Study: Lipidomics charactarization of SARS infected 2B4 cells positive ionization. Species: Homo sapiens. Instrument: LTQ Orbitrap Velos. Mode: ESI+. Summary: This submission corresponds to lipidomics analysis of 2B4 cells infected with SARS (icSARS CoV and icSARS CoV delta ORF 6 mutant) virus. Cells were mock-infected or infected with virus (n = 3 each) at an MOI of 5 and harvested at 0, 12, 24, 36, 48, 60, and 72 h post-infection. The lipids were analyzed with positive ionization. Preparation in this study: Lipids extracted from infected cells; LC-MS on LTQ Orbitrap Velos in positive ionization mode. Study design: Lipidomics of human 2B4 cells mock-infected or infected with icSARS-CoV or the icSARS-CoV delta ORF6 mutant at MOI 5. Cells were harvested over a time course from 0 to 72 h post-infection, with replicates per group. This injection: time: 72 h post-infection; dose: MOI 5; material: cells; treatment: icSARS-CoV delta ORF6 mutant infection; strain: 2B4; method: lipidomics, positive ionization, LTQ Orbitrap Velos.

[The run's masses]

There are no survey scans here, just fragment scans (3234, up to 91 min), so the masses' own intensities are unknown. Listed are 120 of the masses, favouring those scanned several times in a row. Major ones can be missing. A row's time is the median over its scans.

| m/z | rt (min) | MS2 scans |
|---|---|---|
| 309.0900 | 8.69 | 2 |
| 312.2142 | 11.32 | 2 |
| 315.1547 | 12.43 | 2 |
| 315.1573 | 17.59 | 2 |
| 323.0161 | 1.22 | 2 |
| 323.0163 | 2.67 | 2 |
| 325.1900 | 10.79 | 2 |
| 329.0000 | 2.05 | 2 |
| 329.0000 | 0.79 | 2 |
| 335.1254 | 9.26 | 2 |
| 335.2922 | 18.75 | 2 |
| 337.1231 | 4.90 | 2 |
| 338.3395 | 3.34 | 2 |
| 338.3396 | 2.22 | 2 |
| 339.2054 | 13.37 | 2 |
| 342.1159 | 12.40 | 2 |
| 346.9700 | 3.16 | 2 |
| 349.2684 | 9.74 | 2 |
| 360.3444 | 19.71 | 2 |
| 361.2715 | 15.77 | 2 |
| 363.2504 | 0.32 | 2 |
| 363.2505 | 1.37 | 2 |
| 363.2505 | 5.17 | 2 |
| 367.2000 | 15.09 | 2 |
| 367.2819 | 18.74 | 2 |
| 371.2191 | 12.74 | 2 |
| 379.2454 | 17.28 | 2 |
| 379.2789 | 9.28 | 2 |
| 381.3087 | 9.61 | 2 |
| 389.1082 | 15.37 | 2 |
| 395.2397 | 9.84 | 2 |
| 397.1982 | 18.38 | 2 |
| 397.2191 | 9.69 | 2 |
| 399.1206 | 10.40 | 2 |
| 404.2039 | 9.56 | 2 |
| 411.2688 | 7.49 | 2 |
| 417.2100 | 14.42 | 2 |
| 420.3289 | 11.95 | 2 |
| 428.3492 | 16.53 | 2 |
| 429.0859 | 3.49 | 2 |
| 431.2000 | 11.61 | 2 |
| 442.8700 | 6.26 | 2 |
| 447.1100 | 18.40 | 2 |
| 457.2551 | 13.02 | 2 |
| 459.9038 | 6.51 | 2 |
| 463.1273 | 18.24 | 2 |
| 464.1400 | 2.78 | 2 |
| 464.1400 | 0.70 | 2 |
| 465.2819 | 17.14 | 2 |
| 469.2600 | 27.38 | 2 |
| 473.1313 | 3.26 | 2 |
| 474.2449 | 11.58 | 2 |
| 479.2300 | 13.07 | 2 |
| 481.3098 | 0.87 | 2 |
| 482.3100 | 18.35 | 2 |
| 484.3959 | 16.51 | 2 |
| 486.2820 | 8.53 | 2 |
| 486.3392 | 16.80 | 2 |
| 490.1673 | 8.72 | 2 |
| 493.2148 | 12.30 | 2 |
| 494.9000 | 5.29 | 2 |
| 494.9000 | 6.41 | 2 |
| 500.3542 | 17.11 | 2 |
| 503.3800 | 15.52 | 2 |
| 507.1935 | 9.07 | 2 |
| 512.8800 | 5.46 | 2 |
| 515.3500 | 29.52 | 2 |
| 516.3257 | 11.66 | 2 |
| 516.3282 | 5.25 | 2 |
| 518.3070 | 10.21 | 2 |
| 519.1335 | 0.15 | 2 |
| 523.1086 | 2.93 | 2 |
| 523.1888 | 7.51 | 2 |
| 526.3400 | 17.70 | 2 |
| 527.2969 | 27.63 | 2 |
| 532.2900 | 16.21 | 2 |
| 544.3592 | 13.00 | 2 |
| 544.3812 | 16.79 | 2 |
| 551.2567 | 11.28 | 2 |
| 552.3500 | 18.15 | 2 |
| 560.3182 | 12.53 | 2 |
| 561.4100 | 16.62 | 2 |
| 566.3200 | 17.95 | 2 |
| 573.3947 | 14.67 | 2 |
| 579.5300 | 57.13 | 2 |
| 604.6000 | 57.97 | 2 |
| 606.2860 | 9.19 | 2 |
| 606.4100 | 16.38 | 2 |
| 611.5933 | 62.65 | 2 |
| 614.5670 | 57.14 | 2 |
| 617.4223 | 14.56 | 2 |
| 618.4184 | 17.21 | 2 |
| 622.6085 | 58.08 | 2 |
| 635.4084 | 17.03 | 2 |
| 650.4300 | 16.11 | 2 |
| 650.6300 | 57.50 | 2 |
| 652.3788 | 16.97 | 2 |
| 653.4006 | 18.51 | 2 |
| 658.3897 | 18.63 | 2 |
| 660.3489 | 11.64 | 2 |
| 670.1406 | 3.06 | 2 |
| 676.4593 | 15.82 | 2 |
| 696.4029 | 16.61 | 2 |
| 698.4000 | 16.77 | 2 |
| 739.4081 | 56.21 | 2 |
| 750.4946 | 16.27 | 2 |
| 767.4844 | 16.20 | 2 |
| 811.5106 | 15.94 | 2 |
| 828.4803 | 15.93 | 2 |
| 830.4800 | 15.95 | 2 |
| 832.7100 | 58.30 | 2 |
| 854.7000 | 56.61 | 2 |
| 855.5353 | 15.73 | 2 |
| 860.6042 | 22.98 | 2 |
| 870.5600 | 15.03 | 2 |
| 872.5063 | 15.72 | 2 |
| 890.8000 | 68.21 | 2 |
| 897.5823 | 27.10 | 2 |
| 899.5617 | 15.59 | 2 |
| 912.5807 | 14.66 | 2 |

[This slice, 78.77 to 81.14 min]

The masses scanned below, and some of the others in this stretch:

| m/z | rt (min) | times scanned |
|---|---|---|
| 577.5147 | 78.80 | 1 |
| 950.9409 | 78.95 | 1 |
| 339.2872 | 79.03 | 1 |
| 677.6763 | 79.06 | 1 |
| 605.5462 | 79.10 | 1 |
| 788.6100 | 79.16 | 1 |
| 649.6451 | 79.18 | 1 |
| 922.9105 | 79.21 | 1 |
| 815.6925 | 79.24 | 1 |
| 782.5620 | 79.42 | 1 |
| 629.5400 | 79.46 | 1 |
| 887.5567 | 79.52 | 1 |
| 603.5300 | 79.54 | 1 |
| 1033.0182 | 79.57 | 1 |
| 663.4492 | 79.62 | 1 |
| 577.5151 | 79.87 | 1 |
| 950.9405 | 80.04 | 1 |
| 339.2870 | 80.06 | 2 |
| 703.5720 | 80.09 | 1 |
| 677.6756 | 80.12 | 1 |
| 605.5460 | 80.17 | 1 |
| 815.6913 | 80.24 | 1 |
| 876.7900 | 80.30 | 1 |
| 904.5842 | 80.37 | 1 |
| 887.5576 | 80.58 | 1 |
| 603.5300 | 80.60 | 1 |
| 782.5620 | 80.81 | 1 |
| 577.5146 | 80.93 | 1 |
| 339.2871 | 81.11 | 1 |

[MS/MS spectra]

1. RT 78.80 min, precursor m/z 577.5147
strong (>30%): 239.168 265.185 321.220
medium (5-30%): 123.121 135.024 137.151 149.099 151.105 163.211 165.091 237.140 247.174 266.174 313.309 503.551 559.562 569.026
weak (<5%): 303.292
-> Ion formula probably C37H69O4+. This scan alone may not settle the call.

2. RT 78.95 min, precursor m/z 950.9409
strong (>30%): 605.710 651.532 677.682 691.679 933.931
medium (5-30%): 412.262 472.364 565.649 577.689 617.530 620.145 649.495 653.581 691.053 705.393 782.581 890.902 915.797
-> Ion formula probably C61H124NO5+. This scan alone may not settle the call.

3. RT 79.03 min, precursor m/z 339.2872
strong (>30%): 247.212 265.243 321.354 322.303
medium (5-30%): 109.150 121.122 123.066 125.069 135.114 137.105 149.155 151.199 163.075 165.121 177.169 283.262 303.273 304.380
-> Ion formula probably C21H39O3+. This scan alone may not settle the call. Some main peaks are unassigned, so the spectrum may be mixed.

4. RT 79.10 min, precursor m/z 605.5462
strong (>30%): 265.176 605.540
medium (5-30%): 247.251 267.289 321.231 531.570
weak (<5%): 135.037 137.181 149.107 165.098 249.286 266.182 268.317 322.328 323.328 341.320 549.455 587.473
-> Ion formula probably C39H73O4+. This scan alone may not settle the call.

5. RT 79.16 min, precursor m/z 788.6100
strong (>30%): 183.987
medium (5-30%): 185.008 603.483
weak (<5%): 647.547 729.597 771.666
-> Ion formula probably C44H87NO8P+. This scan alone may not settle the call.

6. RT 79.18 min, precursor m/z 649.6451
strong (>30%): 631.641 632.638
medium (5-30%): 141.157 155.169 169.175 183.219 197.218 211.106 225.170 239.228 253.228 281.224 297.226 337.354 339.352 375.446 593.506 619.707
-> Ion formula probably C43H85O3+.

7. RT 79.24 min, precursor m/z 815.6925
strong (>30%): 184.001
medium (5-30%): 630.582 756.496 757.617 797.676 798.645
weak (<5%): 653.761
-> Ion formula probably C47H96N2O6P+.

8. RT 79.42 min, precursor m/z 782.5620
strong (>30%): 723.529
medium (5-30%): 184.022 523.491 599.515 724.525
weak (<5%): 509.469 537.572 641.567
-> Ion formula probably C44H81NO8P+. This scan alone may not settle the call. Estimated probability 0.73.
Annotated peaks: 724.525 = C41H75NO7P+ (loss of C3H6O); 723.529 = C42H76O7P+ (loss of C2H5NO); 523.491 = C37H63O+; 509.469 = C36H61O+; 184.022 = C7H6NO5+

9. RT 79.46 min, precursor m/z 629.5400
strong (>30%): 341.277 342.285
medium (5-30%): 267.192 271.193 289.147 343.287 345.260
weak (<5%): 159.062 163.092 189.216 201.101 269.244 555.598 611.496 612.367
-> Ion formula probably C41H73O4+. This scan alone may not settle the call. Some main peaks are unassigned, so the spectrum may be mixed.

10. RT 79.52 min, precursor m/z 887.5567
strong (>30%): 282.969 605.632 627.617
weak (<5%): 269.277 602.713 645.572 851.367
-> Composition C45H85NaO13P+; not identified further. This scan alone may not settle the call.

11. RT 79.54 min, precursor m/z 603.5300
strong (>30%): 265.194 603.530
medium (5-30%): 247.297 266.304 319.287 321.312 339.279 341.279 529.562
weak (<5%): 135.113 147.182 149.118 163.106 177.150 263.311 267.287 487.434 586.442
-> Ion formula probably C39H71O4+.
Annotated peaks: 603.530 = C39H71O4+ precursor; 321.312 = C22H41O+; 319.287 = C18H39O4+; 265.194 = C20H25+; 149.118 = C7H17O3+

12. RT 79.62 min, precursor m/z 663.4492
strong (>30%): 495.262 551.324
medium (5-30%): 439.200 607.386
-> Likely Tris(2,4-di-tert-butylphenyl)phosphate, CC(C)(C)c1ccc(OP(=O)(Oc2ccc(C(C)(C)C)cc2C(C)(C)C)Oc2ccc(C(C)(C)C)cc2C(C)(C)C)c(C(C)(C)C)c1 or a close isomer (C42H63O4P, [M+H]+). Estimated probability 0.75. Class: Organic phosphoric acids and derivatives.
Structure candidates for C42H63O4P [M+H]+, most likely first: Tris(2,4-di-tert-butylphenyl)phosphate, CC(C)(C)c1ccc(OP(=O)(Oc2ccc(C(C)(C)C)cc2C(C)(C)C)Oc2ccc(C(C)(C)C)cc2C(C)(C)C)c(C(C)(C)C)c1 0.43; tris(3,5-ditert-butylphenyl) phosphate, CC(C)(C)c1cc(OP(=O)(Oc2cc(C(C)(C)C)cc(C(C)(C)C)c2)Oc2cc(C(C)(C)C)cc(C(C)(C)C)c2)cc(C(C)(C)C)c1 0.04; none of these 0.53
Annotated peaks: 607.386 = C38H56O4P+ (loss of C4H8); 551.324 = C34H48O4P+; 495.262 = C30H40O4P+; 439.200 = C26H32O4P+

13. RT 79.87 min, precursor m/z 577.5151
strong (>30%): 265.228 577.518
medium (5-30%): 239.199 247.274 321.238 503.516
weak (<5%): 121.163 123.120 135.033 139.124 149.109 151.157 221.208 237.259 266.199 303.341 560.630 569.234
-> Composition C37H69O4+; not identified further. This scan alone may not settle the call.

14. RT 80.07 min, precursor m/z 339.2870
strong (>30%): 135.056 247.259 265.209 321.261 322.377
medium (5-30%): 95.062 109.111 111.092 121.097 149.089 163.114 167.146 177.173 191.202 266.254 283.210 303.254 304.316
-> Ion formula probably C21H39O3+. This scan alone may not settle the call. Some main peaks are unassigned, so the spectrum may be mixed.

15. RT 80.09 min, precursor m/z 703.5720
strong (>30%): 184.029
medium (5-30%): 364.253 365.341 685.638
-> Ranked ion formulas (unconfirmed): C39H80N2O6P+, score 0.19.

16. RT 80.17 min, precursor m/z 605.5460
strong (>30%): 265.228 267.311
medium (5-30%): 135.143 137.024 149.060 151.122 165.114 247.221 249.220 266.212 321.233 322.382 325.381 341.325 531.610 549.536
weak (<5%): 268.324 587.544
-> Ion formula probably C39H73O4+. This scan alone may not settle the call.

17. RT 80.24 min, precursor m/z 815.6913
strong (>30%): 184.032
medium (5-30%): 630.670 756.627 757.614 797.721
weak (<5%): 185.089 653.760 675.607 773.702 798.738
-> Ion formula probably C47H96N2O6P+. This scan alone may not settle the call. Estimated probability 0.69.
Annotated peaks: 757.614 = C43H86N2O6P+ (loss of C4H10); 756.627 = C44H87NO6P+ (loss of C3H9N)

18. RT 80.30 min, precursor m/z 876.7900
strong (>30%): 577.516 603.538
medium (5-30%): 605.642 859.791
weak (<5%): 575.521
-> Ion formula probably C55H106NO6+.
Annotated peaks: 603.538 = C39H71O4+; 577.516 = C37H69O4+

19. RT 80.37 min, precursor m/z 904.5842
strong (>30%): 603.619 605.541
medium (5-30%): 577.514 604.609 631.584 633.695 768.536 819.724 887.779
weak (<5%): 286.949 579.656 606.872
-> Tentatively the lipid PI 38:4 (C47H83O13P, [M+NH4]+). This scan alone may not settle the call. Estimated probability 0.69.

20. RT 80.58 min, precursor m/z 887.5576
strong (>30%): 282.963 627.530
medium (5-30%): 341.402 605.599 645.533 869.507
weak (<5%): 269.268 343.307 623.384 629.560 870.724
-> Tentatively the lipid PI 38:4 (C47H83O13P, [M+H]+). Estimated probability 0.61.
Annotated peaks: 623.384 = C31H60O10P+; 605.599 = C44H77+

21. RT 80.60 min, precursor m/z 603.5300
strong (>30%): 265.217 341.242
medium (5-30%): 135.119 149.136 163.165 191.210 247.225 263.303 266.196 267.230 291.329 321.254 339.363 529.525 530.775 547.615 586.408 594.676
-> Ion formula probably C39H71O4+. Estimated probability 0.82.
Annotated peaks: 339.363 = C23H47O+; 321.254 = C24H33+; 267.230 = C17H31O2+; 265.217 = C17H29O2+; 247.225 = C14H31O3+

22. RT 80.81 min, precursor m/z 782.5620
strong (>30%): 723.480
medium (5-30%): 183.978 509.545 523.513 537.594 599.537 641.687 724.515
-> Ion formula probably C42H82NNaO8P+.

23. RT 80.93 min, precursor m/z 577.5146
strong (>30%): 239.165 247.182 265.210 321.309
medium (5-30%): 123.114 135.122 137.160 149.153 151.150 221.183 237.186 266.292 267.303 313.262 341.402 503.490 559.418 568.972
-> Ion formula probably C37H69O4+. This scan alone may not settle the call.

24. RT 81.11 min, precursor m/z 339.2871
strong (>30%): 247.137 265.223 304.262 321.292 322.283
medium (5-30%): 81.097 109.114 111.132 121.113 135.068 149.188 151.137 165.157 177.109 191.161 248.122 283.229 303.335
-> Ion formula probably C21H39O3+. This scan alone may not settle the call. Some main peaks are unassigned, so the spectrum may be mixed.

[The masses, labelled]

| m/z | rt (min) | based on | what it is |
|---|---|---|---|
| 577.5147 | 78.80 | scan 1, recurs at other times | tentatively C37H69O4+ (perhaps background, or a peak's tail) |
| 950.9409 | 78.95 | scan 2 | tentatively C61H124NO5+ |
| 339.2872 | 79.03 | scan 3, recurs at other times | tentatively C21H39O3+ (the spectrum may be mixed) (perhaps background, or a peak's tail) |
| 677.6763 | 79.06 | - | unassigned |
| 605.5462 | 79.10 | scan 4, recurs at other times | tentatively C39H73O4+ (perhaps background, or a peak's tail) |
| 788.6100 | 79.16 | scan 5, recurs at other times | tentatively C44H87NO8P+ (perhaps background, or a peak's tail) |
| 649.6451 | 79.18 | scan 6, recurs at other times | tentatively C43H85O3+ (perhaps background, or a peak's tail) |
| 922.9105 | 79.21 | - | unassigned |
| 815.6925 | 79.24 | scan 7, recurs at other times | tentatively C47H96N2O6P+ (perhaps background, or a peak's tail) |
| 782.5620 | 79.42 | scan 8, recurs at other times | tentatively C44H81NO8P+ (perhaps background, or a peak's tail) |
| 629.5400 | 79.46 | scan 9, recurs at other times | tentatively C41H73O4+ (the spectrum may be mixed) (perhaps background, or a peak's tail) |
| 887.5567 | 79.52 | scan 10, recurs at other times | probably C45H85NaO13P+ (perhaps background, or a peak's tail) |
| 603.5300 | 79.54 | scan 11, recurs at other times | tentatively C39H71O4+ (perhaps background, or a peak's tail) |
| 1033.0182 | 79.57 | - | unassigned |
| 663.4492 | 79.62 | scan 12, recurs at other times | likely Tris(2,4-di-tert-butylphenyl)phosphate or an isomer, C42H63O4P [M+H]+, usually a lab contaminant (perhaps background, or a peak's tail) |
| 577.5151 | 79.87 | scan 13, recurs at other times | probably C37H69O4+ (perhaps background, or a peak's tail) |
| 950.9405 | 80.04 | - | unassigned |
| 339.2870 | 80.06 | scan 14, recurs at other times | tentatively C21H39O3+ (the spectrum may be mixed) (perhaps background, or a peak's tail) |
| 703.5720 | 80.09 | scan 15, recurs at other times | unassigned (perhaps background, or a peak's tail) |
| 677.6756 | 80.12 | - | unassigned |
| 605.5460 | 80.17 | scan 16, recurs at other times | tentatively C39H73O4+ (perhaps background, or a peak's tail) |
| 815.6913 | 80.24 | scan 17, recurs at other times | tentatively C47H96N2O6P+ (perhaps background, or a peak's tail) |
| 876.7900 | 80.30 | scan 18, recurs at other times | tentatively C55H106NO6+ (perhaps background, or a peak's tail) |
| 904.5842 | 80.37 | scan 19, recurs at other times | tentatively PI 38:4, C47H83O13P [M+NH4]+ (perhaps background, or a peak's tail) |
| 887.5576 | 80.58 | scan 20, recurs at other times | tentatively PI 38:4, C47H83O13P [M+H]+ (perhaps background, or a peak's tail) |
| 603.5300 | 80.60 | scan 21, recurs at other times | tentatively C39H71O4+ (perhaps background, or a peak's tail) |
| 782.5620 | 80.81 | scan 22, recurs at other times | tentatively C42H82NNaO8P+ (perhaps background, or a peak's tail) |
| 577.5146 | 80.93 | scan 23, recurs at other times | tentatively C37H69O4+ (perhaps background, or a peak's tail) |
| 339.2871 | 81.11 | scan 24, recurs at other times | tentatively C21H39O3+ (the spectrum may be mixed) (perhaps background, or a peak's tail) |